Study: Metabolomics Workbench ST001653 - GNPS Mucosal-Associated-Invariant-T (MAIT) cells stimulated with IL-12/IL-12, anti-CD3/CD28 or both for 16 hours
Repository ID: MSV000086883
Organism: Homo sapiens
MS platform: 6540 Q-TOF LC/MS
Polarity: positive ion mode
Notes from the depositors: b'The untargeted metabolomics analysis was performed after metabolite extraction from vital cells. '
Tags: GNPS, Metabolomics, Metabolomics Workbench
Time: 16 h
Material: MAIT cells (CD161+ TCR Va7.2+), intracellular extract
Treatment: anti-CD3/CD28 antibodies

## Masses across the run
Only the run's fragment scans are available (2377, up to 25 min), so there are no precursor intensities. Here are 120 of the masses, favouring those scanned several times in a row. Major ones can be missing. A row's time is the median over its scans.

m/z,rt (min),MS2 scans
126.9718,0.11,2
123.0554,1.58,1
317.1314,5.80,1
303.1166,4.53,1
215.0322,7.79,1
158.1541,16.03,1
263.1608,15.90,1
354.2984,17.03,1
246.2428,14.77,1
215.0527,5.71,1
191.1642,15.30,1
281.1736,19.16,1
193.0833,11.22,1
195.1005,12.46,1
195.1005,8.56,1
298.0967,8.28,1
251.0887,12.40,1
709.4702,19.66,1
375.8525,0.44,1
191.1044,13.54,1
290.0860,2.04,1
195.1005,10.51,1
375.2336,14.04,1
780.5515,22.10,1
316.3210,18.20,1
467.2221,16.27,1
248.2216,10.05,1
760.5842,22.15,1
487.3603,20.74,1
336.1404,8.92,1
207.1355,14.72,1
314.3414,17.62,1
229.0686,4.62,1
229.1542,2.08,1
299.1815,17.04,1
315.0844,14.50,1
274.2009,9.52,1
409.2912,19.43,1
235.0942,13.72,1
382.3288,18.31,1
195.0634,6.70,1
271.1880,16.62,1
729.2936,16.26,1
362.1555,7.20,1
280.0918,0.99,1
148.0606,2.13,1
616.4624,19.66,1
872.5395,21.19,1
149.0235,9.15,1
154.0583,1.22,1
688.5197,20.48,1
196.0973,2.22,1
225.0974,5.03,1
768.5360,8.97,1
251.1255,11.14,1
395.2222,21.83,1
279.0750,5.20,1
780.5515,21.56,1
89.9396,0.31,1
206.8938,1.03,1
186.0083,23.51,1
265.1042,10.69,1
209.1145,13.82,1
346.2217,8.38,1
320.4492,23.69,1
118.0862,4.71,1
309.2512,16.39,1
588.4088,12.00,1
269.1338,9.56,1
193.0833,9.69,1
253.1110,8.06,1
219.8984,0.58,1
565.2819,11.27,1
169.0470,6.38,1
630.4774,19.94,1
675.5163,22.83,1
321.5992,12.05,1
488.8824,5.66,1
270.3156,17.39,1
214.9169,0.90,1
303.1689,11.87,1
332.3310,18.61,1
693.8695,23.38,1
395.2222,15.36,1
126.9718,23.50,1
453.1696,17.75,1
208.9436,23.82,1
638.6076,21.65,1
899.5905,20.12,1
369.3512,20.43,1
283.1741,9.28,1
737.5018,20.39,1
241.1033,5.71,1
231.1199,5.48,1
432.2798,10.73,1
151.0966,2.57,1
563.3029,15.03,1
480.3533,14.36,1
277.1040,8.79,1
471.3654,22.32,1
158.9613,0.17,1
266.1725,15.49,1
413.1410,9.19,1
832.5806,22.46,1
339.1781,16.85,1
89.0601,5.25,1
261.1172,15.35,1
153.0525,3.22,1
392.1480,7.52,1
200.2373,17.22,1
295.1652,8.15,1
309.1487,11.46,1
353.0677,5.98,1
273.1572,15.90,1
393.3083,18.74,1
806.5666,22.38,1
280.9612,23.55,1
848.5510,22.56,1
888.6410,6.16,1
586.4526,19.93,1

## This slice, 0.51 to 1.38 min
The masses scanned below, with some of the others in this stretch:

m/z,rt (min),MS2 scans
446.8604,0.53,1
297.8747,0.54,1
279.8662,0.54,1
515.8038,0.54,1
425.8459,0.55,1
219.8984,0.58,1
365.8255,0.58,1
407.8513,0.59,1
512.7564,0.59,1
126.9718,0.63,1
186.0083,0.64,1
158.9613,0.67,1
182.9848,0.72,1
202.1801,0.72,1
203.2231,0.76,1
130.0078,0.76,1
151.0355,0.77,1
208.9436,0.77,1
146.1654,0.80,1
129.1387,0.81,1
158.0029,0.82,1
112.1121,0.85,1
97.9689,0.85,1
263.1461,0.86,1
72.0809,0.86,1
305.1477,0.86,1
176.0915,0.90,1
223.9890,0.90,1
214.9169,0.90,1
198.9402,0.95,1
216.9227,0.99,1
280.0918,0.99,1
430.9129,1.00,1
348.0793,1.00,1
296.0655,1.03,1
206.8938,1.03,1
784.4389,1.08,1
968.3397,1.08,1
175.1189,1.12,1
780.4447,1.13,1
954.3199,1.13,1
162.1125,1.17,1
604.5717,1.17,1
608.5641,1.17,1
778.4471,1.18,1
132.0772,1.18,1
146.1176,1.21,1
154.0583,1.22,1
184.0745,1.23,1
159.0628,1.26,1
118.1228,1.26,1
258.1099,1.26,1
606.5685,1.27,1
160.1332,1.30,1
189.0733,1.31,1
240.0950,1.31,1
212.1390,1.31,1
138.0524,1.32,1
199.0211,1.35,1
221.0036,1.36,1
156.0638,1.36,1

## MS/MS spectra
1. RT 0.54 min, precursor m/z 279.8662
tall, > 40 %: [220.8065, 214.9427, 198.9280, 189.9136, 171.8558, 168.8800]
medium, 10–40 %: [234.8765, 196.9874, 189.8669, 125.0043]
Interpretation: Reads as inorganic or metal-containing ion.

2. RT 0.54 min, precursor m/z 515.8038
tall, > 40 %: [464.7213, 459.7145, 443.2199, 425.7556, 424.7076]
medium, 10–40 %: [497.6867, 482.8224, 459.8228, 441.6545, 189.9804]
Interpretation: Reads as inorganic or metal-containing ion.

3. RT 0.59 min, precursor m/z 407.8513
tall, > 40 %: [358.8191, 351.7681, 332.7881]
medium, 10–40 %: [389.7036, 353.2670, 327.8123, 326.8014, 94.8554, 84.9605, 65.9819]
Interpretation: Reads as inorganic or metal-containing ion.

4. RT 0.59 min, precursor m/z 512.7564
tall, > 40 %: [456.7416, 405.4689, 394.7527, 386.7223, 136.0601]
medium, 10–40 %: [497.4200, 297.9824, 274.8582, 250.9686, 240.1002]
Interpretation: Reads as inorganic or metal-containing ion.

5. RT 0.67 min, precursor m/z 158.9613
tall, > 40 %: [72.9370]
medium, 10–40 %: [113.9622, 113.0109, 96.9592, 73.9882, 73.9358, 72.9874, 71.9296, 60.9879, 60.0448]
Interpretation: Reads as salt cluster ion.

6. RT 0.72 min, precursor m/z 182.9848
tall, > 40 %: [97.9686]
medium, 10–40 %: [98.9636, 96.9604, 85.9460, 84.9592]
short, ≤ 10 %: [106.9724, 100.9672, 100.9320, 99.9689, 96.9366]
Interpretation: Reads as inorganic or metal-containing ion.

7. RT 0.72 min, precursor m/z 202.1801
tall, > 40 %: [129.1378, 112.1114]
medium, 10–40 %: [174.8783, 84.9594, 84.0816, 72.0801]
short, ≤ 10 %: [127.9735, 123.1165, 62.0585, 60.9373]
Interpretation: Likely formula C11H23NO2 ([M+H]+, ion C11H24NO2+).

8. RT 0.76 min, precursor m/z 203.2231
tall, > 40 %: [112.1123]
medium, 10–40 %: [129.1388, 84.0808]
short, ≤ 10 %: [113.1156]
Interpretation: Likely Spermine, NCCCNCCCCNCCCN (C10H26N4, [M+H]+). Much of the strong signal is not assigned to this ion.

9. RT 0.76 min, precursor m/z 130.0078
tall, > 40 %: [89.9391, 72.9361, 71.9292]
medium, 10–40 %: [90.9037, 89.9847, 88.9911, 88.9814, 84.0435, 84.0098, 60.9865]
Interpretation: Reads as inorganic or metal-containing ion.

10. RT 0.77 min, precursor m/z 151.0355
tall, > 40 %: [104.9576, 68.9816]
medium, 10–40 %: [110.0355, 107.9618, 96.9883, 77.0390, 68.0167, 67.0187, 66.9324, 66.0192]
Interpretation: Small ions: 67.0187 C4H3O+.

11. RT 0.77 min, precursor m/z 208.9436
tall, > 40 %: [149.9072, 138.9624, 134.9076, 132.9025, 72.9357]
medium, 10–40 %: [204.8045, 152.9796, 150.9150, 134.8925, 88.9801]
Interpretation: Reads as inorganic or metal-containing ion.

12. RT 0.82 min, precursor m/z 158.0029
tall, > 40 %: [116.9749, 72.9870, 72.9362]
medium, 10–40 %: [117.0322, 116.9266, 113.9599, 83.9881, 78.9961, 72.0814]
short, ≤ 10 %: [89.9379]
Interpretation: Reads as inorganic or metal-containing ion.

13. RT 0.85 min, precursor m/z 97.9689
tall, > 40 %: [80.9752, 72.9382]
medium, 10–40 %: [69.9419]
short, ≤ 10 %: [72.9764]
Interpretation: Reads as inorganic or metal-containing ion. This scan alone may not settle the call.

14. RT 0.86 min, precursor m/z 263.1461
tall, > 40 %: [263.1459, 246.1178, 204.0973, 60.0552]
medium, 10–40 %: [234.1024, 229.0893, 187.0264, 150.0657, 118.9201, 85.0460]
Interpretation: [M+H]+ of C8H18N6O4; best candidate, uncertain: Streptidine, NC(N)=NC1C(O)C(O)C(O)C(N=C(N)N)C1O.

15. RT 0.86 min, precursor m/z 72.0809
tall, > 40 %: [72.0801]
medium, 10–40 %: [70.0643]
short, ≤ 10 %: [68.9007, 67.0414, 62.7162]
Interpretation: The ion is C4H10N+. May be an in-source fragment.

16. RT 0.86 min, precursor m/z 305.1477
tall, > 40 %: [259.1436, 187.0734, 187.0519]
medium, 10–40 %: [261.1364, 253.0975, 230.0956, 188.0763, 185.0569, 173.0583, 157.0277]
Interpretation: Mass differences fit CH2O2 to 259.1436.

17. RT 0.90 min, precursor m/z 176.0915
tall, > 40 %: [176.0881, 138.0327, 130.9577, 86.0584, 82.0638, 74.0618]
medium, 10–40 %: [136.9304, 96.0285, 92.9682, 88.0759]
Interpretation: Likely formula C7H13NO4 ([M+H]+, ion C7H14NO4+).

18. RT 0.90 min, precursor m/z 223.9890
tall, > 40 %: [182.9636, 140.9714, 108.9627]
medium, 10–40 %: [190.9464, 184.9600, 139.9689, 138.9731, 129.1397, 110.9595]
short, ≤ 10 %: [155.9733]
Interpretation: Reads as inorganic or metal-containing ion.

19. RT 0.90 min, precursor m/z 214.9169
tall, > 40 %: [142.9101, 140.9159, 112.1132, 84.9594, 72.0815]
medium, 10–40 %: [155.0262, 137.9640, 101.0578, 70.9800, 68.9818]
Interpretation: Reads as inorganic or metal-containing ion. This scan alone may not settle the call.

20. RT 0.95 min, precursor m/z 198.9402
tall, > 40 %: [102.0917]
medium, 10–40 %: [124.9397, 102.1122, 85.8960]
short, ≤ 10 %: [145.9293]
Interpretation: Mass differences fit C2H2O3 to 124.9397.

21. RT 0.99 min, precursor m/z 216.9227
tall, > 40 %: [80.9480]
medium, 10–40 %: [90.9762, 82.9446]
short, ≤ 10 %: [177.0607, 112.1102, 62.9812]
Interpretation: Probably not a sample metabolite as such: salt cluster ion, C2O2ClF3Na3+.

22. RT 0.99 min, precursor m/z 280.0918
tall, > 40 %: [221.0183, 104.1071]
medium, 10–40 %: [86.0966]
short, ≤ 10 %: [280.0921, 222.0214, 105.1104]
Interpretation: Assigned ions: 221.0183 C5H11NaO6P+, 104.1071 C5H14NO+, 86.0966 C5H12N+. Level 2: Glycero-3-phosphocholine | C8H20NO6P | [M+Na]+ | C[N+](C)(C)CCOP(=O)([O-])OCC(O)CO. Belongs to Lipids and lipid-like molecules > Glycerophospholipids.

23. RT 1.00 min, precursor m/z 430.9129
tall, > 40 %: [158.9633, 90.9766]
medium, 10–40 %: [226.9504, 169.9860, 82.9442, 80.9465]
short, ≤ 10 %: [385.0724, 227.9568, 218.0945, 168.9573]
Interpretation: Reads as salt cluster ion.

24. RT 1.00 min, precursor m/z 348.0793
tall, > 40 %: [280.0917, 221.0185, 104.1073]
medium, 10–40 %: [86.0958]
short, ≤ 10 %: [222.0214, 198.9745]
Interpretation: Small ions: 104.1073 C5H14NO+, 86.0958 C5H12N+. Tentative formulas, best first: C13H15N3NaO7+ 0.10.

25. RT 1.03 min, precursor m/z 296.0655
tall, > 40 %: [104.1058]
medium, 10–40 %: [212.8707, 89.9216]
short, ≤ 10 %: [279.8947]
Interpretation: Comes out with scan 22, and together they fit one molecule, C8H20NO6P, as [M+Na]+ there and [M+K]+ here. The ion is then C8H20KNO6P+.

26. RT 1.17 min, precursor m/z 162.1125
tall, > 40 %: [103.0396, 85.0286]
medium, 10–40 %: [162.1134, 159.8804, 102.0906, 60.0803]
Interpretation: The ion is C7H16NO3+. Likely class: Organonitrogen compounds.

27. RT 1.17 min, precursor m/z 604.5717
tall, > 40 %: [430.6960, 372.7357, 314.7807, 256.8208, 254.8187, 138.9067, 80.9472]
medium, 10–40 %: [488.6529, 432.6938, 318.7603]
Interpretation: Reads as inorganic or metal-containing ion.

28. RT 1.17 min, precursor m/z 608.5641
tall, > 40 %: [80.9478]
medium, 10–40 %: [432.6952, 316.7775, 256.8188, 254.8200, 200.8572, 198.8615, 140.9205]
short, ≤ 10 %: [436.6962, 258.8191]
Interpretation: Reads as inorganic or metal-containing ion.

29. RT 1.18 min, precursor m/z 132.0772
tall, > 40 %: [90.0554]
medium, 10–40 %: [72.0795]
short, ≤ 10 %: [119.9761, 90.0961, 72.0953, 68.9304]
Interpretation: [M+H]+ of C4H9N3O2; best candidate, uncertain: Creatine, CN(CC(=O)O)C(=N)N.
Structure candidates for C4H9N3O2 [M+H]+, most likely first:
0.53 Creatine, CN(CC(=O)O)C(=N)N
0.47 something else

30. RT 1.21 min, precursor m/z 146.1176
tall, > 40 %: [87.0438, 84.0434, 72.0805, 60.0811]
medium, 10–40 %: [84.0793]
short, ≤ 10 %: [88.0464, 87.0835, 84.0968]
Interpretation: The ion is C7H16NO2+.

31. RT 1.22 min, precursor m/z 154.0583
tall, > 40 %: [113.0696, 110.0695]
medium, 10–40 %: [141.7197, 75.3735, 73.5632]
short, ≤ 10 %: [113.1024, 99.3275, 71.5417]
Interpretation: Mass differences fit CO2 to 110.0695. Best ion formula, uncertain: C4H9N3NaO2+. Much of the strong signal is not assigned to this ion.

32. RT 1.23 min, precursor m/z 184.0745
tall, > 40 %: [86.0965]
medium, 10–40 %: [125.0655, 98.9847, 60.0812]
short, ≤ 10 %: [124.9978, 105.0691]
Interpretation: The ion is C5H15NO4P+.

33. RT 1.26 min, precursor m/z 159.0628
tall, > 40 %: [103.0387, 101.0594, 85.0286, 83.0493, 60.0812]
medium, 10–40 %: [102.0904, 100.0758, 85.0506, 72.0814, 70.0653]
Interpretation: Small ions: 103.0387 C4H7O3+, 85.0286 C4H5O2+.

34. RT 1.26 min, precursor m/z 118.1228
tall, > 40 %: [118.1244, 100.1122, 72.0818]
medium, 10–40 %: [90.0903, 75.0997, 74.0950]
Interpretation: Mass differences fit H2O to 100.1122, C2H4 to 90.0903, C2H6O to 72.0818. Small ions: 100.1122 C6H14N+.

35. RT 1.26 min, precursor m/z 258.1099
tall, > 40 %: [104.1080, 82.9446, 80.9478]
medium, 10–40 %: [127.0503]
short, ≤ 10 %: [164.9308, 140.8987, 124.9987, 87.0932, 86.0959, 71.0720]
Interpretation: The ion is C8H21NO6P+. This scan alone may not settle the call. Much of the strong signal is not assigned to this ion.

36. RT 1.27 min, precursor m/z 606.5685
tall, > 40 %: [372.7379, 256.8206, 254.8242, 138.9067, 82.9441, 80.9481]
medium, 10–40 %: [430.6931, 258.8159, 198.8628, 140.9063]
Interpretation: Reads as inorganic or metal-containing ion.

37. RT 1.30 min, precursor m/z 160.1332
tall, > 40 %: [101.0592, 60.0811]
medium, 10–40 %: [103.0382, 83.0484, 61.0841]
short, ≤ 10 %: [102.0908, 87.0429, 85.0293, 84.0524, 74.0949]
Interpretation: Mass differences fit C3H9N to 101.0592. Fragments: 102.0908 C5H12NO+, 101.0592 C5H9O2+, 85.0293 C4H5O2+, 83.0484 C5H7O+, 60.0811 C3H10N+. [M]+ of C8H18NO2; best candidate, uncertain: (2-hydroxy-4-oxopentyl)-trimethylazanium, CC(=O)CC(O)C[N+](C)(C)C. Likely class: Organonitrogen compounds.
Structure candidates, most likely first:
0.54 (2-hydroxy-4-oxopentyl)-trimethylazanium, CC(=O)CC(O)C[N+](C)(C)C as [M]+
0.04 4-aminovaleric acid betaine, CC(CCC(=O)[O-])[N+](C)(C)C as [M+H]+
0.42 something else

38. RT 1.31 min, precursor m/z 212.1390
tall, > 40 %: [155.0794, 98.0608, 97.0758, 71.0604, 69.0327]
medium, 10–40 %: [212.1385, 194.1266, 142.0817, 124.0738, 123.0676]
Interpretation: Fragment formulas: 97.0758 C5H9N2+, 71.0604 C3H7N2+, 69.0327 C4H5O+. The ion is C10H18N3O2+.

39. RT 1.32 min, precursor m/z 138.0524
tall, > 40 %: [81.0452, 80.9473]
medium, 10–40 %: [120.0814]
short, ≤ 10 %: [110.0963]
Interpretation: The ion is C5H9NNaO2+. This ion alone may not settle the call. Much of the strong signal is not assigned to this ion.

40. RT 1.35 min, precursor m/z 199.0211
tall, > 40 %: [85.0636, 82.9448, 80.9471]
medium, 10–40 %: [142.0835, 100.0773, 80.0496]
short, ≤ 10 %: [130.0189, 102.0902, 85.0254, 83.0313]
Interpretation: Reads as inorganic or metal-containing ion.

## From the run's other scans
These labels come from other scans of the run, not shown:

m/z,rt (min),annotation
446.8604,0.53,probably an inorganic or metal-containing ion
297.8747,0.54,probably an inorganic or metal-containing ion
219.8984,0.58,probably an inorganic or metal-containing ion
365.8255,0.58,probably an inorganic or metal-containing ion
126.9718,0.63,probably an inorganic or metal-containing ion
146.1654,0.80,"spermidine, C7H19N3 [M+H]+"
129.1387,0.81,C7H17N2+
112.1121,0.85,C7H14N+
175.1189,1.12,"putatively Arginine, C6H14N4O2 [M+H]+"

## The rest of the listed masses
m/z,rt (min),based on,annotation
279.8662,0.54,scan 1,probably an inorganic or metal-containing ion
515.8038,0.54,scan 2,probably an inorganic or metal-containing ion
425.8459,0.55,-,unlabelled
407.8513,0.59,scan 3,probably an inorganic or metal-containing ion
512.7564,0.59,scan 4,probably an inorganic or metal-containing ion
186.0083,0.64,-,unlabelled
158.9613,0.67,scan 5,probably a salt cluster ion
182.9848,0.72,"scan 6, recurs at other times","probably an inorganic or metal-containing ion (perhaps background, or a peak's tail)"
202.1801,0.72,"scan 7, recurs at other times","probably C11H23NO2 [M+H]+ (perhaps background, or a peak's tail)"
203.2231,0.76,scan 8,"likely Spermine, C10H26N4 [M+H]+ (the spectrum may be mixed)"
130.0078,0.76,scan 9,probably an inorganic or metal-containing ion
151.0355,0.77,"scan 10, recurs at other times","unlabelled (perhaps background, or a peak's tail)"
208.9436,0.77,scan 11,probably an inorganic or metal-containing ion
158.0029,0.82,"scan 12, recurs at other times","probably an inorganic or metal-containing ion (perhaps background, or a peak's tail)"
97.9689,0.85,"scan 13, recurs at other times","probably an inorganic or metal-containing ion (perhaps background, or a peak's tail)"
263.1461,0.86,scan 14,"tentatively Streptidine, C8H18N6O4 [M+H]+"
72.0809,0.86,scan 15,probably C4H10N+
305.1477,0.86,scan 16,unlabelled
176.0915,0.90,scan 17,probably C7H13NO4 [M+H]+
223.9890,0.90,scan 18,probably an inorganic or metal-containing ion
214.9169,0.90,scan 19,probably an inorganic or metal-containing ion
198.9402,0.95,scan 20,unlabelled
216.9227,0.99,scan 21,probably a salt cluster ion
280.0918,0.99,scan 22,"putatively Glycero-3-phosphocholine, C8H20NO6P [M+Na]+"
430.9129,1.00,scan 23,probably a salt cluster ion
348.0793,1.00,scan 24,unlabelled
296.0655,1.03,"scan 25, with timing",probably [M+K]+ of the molecule that gives 280.0918 (putatively Glycero-3-phosphocholine)
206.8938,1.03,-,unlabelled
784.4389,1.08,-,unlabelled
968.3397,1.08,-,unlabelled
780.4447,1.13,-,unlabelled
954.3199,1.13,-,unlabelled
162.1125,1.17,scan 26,C7H16NO3+
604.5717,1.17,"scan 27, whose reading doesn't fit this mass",unlabelled
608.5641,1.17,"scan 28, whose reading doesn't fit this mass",unlabelled
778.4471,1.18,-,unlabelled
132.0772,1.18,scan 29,"tentatively Creatine, C4H9N3O2 [M+H]+"
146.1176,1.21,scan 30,C7H16NO2+
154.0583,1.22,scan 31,tentatively C4H9N3NaO2+ (the spectrum may be mixed)
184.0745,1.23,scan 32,C5H15NO4P+
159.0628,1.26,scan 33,unlabelled
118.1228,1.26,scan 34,unlabelled
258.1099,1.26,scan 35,probably C8H21NO6P+ (the spectrum may be mixed)
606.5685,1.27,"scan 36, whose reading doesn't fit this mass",unlabelled
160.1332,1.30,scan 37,"tentatively (2-hydroxy-4-oxopentyl)-trimethylazanium, C8H18NO2 [M]+"
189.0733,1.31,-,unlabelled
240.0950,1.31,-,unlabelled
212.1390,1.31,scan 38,C10H18N3O2+
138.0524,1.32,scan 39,probably C5H9NNaO2+ (the spectrum may be mixed)
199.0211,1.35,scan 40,probably an inorganic or metal-containing ion
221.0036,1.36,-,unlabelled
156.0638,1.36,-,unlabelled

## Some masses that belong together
- At 0.99 min, 2 masses probably come from one molecule, putatively Glycero-3-phosphocholine (C8H20NO6P): 280.0918 [M+Na]+ and 296.0655 [M+K]+.